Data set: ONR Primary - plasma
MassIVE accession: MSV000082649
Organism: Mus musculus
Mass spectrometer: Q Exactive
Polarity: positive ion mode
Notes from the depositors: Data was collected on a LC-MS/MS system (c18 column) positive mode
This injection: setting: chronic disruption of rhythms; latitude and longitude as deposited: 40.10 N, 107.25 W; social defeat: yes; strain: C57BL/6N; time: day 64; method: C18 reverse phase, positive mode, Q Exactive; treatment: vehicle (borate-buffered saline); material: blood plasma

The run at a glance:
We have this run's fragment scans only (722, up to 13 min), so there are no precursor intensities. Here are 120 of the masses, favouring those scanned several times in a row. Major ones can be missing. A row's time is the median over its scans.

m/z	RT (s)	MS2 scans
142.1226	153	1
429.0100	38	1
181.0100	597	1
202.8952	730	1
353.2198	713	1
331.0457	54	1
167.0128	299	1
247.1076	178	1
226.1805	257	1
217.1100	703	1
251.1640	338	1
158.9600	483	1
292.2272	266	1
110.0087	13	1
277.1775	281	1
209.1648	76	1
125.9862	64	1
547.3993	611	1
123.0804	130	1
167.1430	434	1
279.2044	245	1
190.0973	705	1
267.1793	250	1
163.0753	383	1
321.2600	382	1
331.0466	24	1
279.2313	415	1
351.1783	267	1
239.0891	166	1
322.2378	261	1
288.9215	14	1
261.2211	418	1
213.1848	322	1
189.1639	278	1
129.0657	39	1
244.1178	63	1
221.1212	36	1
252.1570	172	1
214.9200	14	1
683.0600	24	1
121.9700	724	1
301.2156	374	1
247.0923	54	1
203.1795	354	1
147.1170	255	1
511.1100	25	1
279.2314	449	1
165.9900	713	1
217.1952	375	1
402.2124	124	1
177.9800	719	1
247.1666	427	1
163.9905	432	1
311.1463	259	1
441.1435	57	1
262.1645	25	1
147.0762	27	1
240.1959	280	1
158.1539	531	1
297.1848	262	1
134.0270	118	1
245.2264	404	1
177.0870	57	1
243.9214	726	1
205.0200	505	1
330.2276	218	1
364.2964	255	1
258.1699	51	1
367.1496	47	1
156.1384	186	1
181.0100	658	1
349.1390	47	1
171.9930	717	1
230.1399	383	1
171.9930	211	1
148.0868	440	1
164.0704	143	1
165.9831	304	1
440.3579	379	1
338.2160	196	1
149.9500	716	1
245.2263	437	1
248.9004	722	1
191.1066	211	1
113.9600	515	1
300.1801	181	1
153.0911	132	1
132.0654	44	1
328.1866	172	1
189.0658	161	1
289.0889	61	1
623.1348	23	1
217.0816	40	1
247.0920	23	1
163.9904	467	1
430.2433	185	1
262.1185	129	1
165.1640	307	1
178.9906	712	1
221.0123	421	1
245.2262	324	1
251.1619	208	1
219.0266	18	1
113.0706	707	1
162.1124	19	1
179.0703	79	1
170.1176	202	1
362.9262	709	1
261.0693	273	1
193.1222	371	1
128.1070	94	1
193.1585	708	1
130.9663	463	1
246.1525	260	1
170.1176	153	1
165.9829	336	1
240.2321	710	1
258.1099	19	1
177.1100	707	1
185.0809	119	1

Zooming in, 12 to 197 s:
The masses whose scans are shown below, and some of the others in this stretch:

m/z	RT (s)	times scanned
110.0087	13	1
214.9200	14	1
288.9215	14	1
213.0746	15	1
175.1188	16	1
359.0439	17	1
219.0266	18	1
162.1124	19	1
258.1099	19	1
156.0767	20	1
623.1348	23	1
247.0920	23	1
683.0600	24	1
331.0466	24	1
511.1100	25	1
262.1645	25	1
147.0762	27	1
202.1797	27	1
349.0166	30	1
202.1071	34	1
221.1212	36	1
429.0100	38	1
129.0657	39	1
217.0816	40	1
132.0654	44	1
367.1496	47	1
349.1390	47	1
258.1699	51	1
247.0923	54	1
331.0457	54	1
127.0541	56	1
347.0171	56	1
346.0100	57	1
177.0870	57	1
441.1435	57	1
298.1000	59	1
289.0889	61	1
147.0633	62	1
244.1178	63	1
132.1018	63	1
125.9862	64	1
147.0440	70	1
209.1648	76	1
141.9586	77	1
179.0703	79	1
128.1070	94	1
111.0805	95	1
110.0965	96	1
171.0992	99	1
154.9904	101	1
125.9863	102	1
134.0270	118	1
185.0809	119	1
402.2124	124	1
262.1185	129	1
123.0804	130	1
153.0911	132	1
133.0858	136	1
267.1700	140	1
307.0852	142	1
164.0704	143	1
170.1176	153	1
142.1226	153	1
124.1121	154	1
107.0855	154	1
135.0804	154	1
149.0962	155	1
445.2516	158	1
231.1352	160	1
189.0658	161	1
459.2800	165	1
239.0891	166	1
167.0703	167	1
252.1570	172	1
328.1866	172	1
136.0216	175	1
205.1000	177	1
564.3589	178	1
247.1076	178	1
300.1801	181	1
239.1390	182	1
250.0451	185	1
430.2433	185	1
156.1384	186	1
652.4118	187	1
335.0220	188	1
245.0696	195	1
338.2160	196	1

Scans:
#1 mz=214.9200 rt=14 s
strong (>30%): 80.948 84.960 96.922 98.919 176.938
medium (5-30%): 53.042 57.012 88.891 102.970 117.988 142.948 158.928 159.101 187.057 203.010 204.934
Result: Reads as inorganic or metal-containing ion.

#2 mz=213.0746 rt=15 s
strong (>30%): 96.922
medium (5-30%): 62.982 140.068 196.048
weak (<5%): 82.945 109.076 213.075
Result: Composition C6H14KN4O2+; not identified further. Another ion of the same compound would help confirm this. Much of the strong signal is not assigned to this ion.

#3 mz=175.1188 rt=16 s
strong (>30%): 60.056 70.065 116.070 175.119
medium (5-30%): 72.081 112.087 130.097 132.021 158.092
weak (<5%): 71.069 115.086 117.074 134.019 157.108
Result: Level 2: Arginine | C6H14N4O2 | [M+H]+ | NC(N)=NCCCC(N)C(=O)O.
Annotated peaks:
70.065 C4H8N+
72.081 C4H10N+
112.087 C5H10N3+ (loss of CH5NO2)
115.086 C5H11N2O+ (loss of CH4N2O)
116.070 C5H10NO2+ (loss of CH5N3)
130.097 C5H12N3O+ (loss of CH3NO)
157.108 C6H13N4O+ (loss of H2O)
158.092 C6H12N3O2+ (loss of NH3)
175.119 precursor

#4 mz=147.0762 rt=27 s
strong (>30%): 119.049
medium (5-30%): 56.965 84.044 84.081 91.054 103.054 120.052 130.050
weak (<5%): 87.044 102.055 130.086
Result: Composition C5H11N2O3+; not identified further. Much of the strong signal is not assigned to this ion.

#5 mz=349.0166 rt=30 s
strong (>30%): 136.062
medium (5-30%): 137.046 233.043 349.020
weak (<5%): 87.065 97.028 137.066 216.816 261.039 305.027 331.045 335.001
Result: By mass alone: 137.046 C5H5N4O+, 136.062 C5H6N5+. Often a marker: 136.062 (protonated adenine); isomers are possible.

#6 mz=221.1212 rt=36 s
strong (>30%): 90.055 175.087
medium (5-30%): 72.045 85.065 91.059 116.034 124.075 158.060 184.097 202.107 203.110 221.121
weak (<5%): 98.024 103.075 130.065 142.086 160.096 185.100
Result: Likely pantothenic acid, CC(C)(CO)C(O)C(=O)NCCC(=O)O (C9H17NO5, [M+H]+). The selected precursor is its M+1 isotope peak.

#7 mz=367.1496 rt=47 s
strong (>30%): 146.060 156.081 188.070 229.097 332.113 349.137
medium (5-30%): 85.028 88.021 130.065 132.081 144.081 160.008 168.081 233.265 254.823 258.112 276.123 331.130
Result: Likely 1-beta-D-Glucopyranosyl-L-tryptophan, NC(Cc1cn(C2OC(CO)C(O)C(O)C2O)c2ccccc12)C(=O)O or a close isomer (C17H22N2O7, [M+H]+).
Annotated peaks:
85.028 C4H5O2+
130.065 C9H8N+
132.081 C9H10N+
144.081 C10H10N+
146.060 C9H8NO+
156.081 C11H10N+
168.081 C12H10N+
188.070 C11H10NO2+
229.097 C13H13N2O2+
258.112 C15H16NO3+
276.123 C15H18NO4+ (loss of C2H5NO3)
331.130 C17H19N2O5+ (loss of 2 H2O)
332.113 C17H18NO6+ (loss of H2O + NH3)

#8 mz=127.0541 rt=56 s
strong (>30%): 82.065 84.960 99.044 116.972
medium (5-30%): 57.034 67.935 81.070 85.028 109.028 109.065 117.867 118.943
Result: Not annotated.

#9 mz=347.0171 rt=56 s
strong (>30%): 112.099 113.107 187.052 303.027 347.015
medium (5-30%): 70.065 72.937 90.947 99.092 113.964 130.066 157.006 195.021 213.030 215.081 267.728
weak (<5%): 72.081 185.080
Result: Reads as iron adduct ion (FeC10H15N2O8+).

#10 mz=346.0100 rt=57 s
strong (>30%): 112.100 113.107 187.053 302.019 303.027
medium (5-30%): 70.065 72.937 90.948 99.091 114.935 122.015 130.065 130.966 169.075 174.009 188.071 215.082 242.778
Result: Reads as iron adduct ion (FeC10H14N2O8+).

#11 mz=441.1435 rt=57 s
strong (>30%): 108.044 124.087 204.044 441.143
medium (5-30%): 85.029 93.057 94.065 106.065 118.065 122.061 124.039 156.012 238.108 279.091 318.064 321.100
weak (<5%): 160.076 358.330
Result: Likely Cc1cc(C)nc(NS(=O)(=O)c2ccc(NC3OC(CO)C(O)C(O)C3O)cc2)n1 (C18H24N4O7S, [M+H]+). Class: Benzene and substituted derivatives.
Candidates for C18H24N4O7S [M+H]+, with the chance of each:
Cc1cc(C)nc(NS(=O)(=O)c2ccc(NC3OC(CO)C(O)C(O)C3O)cc2)n1 (73%)
other (27%)
Annotated peaks:
85.029 C4H5O2+
94.065 C6H8N+
106.065 C7H8N+
108.044 C6H6NO+
118.065 C8H8N+
122.061 C7H8NO+
124.039 C6H6NO2+
124.087 C6H10N3+
156.012 C6H6NO2S+
160.076 C10H10NO+
238.108 C12H16NO4+
279.091 C12H15N4O2S+
318.064 C12H16NO7S+
441.143 precursor

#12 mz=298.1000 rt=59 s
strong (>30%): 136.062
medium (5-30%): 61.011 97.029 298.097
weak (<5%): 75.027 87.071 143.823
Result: By mass alone: 97.029 C5H5O2+.

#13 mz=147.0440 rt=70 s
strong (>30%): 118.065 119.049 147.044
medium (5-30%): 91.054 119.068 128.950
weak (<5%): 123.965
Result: Best ion formula, uncertain: C9H7O2+.

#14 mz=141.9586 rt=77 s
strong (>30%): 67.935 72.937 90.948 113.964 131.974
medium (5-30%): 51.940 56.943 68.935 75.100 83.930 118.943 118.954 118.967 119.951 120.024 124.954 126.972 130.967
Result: Reads as inorganic or metal-containing ion.

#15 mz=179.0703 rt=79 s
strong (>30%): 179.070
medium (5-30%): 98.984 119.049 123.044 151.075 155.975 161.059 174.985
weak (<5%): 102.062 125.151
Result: Likely formula C10H10O3 ([M+H]+, ion C10H11O3+).
Candidates for C10H10O3 [M+H]+, with the chance of each:
5,6-dihydroxy-2-methyl-2,3-dihydroinden-1-one, CC1Cc2cc(O)c(O)cc2C1=O (16%)
3-(3,4-dihydroxyphenyl)-2-methylprop-2-enal, CC(C=O)=Cc1ccc(O)c(O)c1 (4%)
6,7-dihydroxy-3,4-dihydro-2H-naphthalen-1-one, O=C1CCCc2cc(O)c(O)cc21 (3%)
other (77%)
Annotated peaks:
119.049 C8H7O+ (loss of C2H4O2)
123.044 C7H7O2+ (loss of C3H4O)
151.075 C9H11O2+ (loss of CO)
161.059 C10H9O2+ (loss of H2O)
179.070 precursor

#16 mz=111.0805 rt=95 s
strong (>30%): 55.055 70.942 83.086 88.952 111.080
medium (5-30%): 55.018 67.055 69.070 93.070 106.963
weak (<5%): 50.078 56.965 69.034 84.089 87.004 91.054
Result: Composition C7H11O+; not identified further.

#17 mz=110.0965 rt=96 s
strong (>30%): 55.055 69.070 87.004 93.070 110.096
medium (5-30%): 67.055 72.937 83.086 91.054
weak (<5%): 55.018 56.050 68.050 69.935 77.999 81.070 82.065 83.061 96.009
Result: Composition C7H12N+; not identified further. Class: Organonitrogen compounds.
Annotated peaks:
55.055 C4H7+ (loss of C3H5N)
56.050 C3H6N+ (loss of C4H6)
67.055 C5H7+ (loss of C2H5N)
68.050 C4H6N+ (loss of C3H6)
69.070 C5H9+ (loss of C2H3N)
81.070 C6H9+ (loss of CH3N)
82.065 C5H8N+ (loss of C2H4)
83.086 C6H11+ (loss of HCN)
93.070 C7H9+ (loss of NH3)
110.096 precursor

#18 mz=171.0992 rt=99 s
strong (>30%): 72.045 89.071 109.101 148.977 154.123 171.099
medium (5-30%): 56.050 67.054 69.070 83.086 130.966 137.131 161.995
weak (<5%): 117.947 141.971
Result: No annotation.

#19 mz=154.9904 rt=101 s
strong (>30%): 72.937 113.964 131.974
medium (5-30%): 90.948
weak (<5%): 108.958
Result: Reads as inorganic or metal-containing ion.

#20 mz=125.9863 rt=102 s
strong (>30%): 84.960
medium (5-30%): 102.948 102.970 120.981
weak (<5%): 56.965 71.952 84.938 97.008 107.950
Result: Reads as inorganic or metal-containing ion.

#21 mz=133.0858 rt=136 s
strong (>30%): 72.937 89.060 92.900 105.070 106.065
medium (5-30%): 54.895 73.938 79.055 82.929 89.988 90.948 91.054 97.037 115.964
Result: Composition C6H13O3+; not identified further. Possibly formed in the source. Much of the strong signal is not assigned to this ion.

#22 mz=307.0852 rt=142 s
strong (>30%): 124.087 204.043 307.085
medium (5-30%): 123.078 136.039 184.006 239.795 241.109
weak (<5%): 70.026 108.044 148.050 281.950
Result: Likely Cc1cc(C)nc(NS(=O)(=O)c2ccc(NC=O)cc2)n1 (C13H14N4O3S, [M+H]+).
Candidates for C13H14N4O3S [M+H]+, with the chance of each:
Cc1cc(C)nc(NS(=O)(=O)c2ccc(NC=O)cc2)n1 (71%)
other (29%)
Annotated peaks:
108.044 C6H6NO+
123.078 C6H9N3+•
124.087 C6H10N3+
136.039 C7H6NO2+
148.050 C7H6N3O+
184.006 C7H6NO3S+
204.043 C6H10N3O3S+
241.109 C13H13N4O+ (loss of H2O2S)
307.085 precursor

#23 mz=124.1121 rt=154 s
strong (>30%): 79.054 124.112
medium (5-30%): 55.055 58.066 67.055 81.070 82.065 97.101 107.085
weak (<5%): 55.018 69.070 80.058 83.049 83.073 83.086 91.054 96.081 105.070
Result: Composition C8H14N+; not identified further.
Annotated peaks:
55.055 C4H7+ (loss of C4H7N)
58.066 C3H8N+ (loss of C5H6)
67.055 C5H7+ (loss of C3H7N)
69.070 C5H9+ (loss of C3H5N)
79.054 C6H7+ (loss of C2H7N)
81.070 C6H9+ (loss of C2H5N)
82.065 C5H8N+ (loss of C3H6)
83.086 C6H11+ (loss of C2H3N)
96.081 C6H10N+ (loss of C2H4)
97.101 C7H13+ (loss of HCN)
107.085 C8H11+ (loss of NH3)
124.112 precursor

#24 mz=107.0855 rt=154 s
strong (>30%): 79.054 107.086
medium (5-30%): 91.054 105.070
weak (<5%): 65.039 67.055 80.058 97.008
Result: Composition C8H11+; not identified further.
Annotated peaks:
79.054 C6H7+ (loss of C2H4)
91.054 C7H7+ (loss of CH4)
107.086 precursor

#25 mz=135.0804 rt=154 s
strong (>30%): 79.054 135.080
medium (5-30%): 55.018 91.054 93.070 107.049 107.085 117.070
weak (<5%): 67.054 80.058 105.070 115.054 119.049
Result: Composition C9H11O+; not identified further.
Candidates for C9H12O2 [M+H-H2O]+, with the chance of each:
3a-hydroxy-5,6,7,7a-tetrahydro-4H-inden-1-one, O=C1C=CC2(O)CCCCC12 (5%)
7-hydroxy-3a,4,5,6,7,7a-hexahydroinden-1-one, O=C1C=CC2CCCC(O)C12 (3%)
3-(cyclohexen-1-yl)prop-2-enoic acid, O=C(O)C=CC1=CCCCC1 (3%)
other (89%)
Annotated peaks:
55.018 C3H3O+ (loss of C6H8)
79.054 C6H7+ (loss of C3H4O)
91.054 C7H7+ (loss of C2H4O)
93.070 C7H9+ (loss of C2H2O)
107.049 C7H7O+ (loss of C2H4)
107.085 C8H11+ (loss of CO)
117.070 C9H9+ (loss of H2O)
135.080 precursor

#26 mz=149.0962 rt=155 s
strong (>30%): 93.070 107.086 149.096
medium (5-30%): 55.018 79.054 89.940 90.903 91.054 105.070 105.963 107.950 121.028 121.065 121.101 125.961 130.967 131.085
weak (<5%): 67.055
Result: Composition C10H13O+; not identified further.
Candidates for C10H14O2 [M+H-H2O]+, with the chance of each:
4-cyclohexa-1,5-dien-1-ylbutanoic acid, O=C(O)CCCC1=CCCC=C1 (4%)
other (96%)
Annotated peaks:
55.018 C3H3O+ (loss of C7H10)
67.055 C5H7+ (loss of C5H6O)
79.054 C6H7+ (loss of C4H6O)
91.054 C7H7+ (loss of C3H6O)
93.070 C7H9+ (loss of C3H4O)
105.070 C8H9+ (loss of C2H4O)
107.086 C8H11+ (loss of C2H2O)
121.065 C8H9O+ (loss of C2H4)
121.101 C9H13+ (loss of CO)
131.085 C10H11+ (loss of H2O)
149.096 precursor

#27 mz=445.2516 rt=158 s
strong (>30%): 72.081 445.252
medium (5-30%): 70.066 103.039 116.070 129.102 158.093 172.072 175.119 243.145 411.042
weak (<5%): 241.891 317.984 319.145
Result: Likely formula C17H32N8O6 ([M+H]+, ion C17H33N8O6+). Class: Polypeptides.
Annotated peaks:
70.066 C4H8N+
72.081 C4H10N+
103.039 C4H7O3+
116.070 C5H10NO2+
129.102 C6H13N2O+
158.093 C6H12N3O2+
172.072 C6H10N3O3+
175.119 C6H15N4O2+
243.145 C10H19N4O3+
445.252 precursor

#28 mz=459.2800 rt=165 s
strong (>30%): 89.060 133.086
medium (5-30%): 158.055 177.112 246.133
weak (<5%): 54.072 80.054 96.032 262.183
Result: Likely decaethylene glycol, OCCOCCOCCOCCOCCOCCOCCOCCOCCOCCO (C20H42O11, [M+H]+).
Candidates for C20H42O11 [M+H]+, with the chance of each:
decaethylene glycol, OCCOCCOCCOCCOCCOCCOCCOCCOCCOCCO (89%)
other (11%)
Annotated peaks:
89.060 C4H9O2+
133.086 C6H13O3+
177.112 C8H17O4+

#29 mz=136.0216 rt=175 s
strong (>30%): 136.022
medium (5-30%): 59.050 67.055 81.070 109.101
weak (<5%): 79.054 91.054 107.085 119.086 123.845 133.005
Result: Unassigned.

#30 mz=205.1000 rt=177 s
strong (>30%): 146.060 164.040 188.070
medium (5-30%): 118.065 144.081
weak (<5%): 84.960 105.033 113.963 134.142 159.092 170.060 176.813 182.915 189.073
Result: Unknown.

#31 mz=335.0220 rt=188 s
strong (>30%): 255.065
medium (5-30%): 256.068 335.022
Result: Best ion formula, uncertain: C15H11O7S+.
Candidates for C15H10O7S [M+H]+, with the chance of each:
(5-hydroxy-4-oxo-2-phenylchromen-7-yl) hydrogen sulfate, O=c1cc(-c2ccccc2)oc2cc(OS(=O)(=O)O)cc(O)c12 (16%)
(7-hydroxy-4-oxo-2-phenylchromen-5-yl) hydrogen sulfate, O=c1cc(-c2ccccc2)oc2cc(O)cc(OS(=O)(=O)O)c12 (7%)
other (77%)
Annotated peaks:
255.065 C15H11O4+ (loss of SO3)
335.022 precursor

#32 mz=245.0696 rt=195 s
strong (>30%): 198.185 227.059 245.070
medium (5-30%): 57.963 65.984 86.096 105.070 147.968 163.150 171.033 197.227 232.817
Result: Precursor loses H2O to 227.059. By mass alone: 105.070 C8H9+, 86.096 C5H12N+. Often a marker: 86.096 (leucine or isoleucine immonium); isomers are possible.

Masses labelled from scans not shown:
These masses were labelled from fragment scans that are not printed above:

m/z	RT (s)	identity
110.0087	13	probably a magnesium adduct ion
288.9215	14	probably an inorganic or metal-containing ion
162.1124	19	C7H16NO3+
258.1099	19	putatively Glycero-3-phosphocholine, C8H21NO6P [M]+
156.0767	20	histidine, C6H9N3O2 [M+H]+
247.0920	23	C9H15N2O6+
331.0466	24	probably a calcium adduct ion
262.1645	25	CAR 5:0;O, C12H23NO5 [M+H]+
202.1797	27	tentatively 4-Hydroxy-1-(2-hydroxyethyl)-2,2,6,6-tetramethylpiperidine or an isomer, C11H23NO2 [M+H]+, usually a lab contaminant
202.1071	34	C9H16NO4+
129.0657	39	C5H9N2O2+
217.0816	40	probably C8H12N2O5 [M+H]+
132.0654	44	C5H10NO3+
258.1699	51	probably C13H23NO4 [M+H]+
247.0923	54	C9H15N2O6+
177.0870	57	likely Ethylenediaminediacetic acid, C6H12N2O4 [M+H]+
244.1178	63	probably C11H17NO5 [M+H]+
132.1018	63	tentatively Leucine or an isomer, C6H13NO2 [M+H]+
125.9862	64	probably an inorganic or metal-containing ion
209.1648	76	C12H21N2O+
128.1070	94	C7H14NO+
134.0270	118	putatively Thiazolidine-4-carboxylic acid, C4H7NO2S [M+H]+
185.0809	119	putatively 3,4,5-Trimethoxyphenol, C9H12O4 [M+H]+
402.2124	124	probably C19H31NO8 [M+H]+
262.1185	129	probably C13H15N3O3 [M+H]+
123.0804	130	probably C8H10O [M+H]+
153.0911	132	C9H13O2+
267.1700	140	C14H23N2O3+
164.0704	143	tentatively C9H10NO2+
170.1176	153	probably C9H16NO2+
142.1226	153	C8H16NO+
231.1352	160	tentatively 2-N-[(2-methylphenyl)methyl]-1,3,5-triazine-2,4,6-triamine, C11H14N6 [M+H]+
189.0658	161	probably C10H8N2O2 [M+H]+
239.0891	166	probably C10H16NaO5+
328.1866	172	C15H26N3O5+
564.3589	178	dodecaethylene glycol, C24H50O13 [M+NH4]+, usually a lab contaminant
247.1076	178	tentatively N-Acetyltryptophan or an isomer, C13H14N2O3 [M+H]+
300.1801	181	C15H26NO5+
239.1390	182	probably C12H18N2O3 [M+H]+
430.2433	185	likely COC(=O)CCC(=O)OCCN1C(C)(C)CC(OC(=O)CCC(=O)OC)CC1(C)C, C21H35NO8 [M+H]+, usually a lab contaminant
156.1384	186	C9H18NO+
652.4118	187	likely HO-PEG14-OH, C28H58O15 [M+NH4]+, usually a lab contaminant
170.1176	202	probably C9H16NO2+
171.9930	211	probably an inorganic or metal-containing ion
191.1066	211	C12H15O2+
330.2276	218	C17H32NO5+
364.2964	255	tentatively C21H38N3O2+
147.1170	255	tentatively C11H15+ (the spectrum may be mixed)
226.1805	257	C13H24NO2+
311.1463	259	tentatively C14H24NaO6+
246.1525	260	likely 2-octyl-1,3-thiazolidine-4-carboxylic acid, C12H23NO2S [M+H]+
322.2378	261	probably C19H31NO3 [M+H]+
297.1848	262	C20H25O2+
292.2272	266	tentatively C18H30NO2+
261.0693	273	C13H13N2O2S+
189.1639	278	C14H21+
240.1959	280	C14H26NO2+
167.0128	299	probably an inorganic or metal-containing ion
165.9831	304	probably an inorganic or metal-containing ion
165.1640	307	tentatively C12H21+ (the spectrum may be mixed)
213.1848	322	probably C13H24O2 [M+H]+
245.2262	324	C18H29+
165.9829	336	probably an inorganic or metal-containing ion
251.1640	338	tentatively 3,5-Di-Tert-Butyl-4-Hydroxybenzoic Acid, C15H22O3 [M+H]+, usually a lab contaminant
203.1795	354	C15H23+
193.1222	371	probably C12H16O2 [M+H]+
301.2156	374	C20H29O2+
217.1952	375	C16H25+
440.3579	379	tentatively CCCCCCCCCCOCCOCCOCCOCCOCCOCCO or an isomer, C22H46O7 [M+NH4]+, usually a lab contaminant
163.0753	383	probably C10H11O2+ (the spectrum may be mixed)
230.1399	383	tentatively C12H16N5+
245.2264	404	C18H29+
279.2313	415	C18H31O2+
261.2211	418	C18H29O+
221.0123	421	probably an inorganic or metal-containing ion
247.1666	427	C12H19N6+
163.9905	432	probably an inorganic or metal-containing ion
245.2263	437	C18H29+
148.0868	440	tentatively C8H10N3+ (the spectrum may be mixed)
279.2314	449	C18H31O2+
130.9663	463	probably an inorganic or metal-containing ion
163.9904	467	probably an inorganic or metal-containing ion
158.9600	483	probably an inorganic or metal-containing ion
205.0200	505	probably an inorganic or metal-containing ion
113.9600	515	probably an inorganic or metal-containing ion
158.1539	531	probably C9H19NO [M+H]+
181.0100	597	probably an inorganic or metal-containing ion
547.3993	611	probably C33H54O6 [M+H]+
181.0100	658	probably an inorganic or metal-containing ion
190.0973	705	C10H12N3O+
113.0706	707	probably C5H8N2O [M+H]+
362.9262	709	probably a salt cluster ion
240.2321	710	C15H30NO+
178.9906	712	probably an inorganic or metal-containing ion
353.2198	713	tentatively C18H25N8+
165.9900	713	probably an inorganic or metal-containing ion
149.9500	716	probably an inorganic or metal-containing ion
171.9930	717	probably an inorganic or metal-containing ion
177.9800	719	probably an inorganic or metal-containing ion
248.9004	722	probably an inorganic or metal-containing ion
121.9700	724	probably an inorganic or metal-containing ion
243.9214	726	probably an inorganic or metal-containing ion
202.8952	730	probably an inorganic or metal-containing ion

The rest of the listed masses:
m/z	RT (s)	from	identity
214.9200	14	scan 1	probably an inorganic or metal-containing ion
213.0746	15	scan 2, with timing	probably [M+K]+ of the molecule that gives 175.1188 (putatively Arginine)
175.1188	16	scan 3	putatively Arginine, C6H14N4O2 [M+H]+
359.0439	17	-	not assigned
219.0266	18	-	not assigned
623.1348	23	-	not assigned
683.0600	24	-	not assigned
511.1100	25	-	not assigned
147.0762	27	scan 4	probably C5H11N2O3+ (the spectrum may be mixed)
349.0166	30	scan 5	not assigned
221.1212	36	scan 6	perhaps an isotope peak of C9H18NO5+
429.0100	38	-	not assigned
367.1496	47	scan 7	likely 1-beta-D-Glucopyranosyl-L-tryptophan or an isomer, C17H22N2O7 [M+H]+
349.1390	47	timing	probably [M+H-H2O]+ of the molecule that gives 367.1496 (likely 1-beta-D-Glucopyranosyl-L-tryptophan or an isomer)
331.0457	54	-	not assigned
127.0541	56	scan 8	not assigned
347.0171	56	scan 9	probably an iron adduct ion
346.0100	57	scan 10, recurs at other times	probably an iron adduct ion (perhaps background, or a peak's tail)
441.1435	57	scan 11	likely Cc1cc(C)nc(NS(=O)(=O)c2ccc(NC3OC(CO)C(O)C(O)C3O)cc2)n1, C18H24N4O7S [M+H]+
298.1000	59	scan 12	not assigned
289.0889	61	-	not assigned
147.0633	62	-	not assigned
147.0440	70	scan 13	tentatively C9H7O2+
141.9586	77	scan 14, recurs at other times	probably an inorganic or metal-containing ion (perhaps background, or a peak's tail)
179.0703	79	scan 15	probably C10H10O3 [M+H]+
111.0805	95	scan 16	probably C7H11O+
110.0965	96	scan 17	C7H12N+
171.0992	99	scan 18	not assigned
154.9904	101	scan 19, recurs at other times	probably an inorganic or metal-containing ion (perhaps background, or a peak's tail)
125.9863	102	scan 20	probably an inorganic or metal-containing ion
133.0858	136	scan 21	probably C6H13O3+ (the spectrum may be mixed)
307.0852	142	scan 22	likely Cc1cc(C)nc(NS(=O)(=O)c2ccc(NC=O)cc2)n1, C13H14N4O3S [M+H]+
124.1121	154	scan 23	C8H14N+
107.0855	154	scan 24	C8H11+
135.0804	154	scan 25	C9H11O+
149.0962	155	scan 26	C10H13O+
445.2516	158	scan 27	probably C17H32N8O6 [M+H]+
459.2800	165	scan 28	likely decaethylene glycol, C20H42O11 [M+H]+, usually a lab contaminant
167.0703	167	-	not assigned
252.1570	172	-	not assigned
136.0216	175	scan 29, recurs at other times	not assigned (perhaps background, or a peak's tail)
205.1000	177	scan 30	not assigned
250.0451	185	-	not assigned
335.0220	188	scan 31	tentatively C15H11O7S+
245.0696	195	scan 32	not assigned
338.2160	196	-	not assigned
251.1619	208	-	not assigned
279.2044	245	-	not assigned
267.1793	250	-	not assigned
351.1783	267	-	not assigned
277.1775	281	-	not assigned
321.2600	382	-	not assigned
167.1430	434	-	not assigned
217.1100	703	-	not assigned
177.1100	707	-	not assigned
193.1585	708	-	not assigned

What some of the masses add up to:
- At 16 s, 2 masses probably come from one molecule, putatively Arginine (C6H14N4O2): 175.1188 [M+H]+ and 213.0746 [M+K]+.
- At 47 s, 2 masses probably come from one molecule, likely 1-beta-D-Glucopyranosyl-L-tryptophan or an isomer (C17H22N2O7): 367.1496 [M+H]+ and 349.1390 [M+H-H2O]+.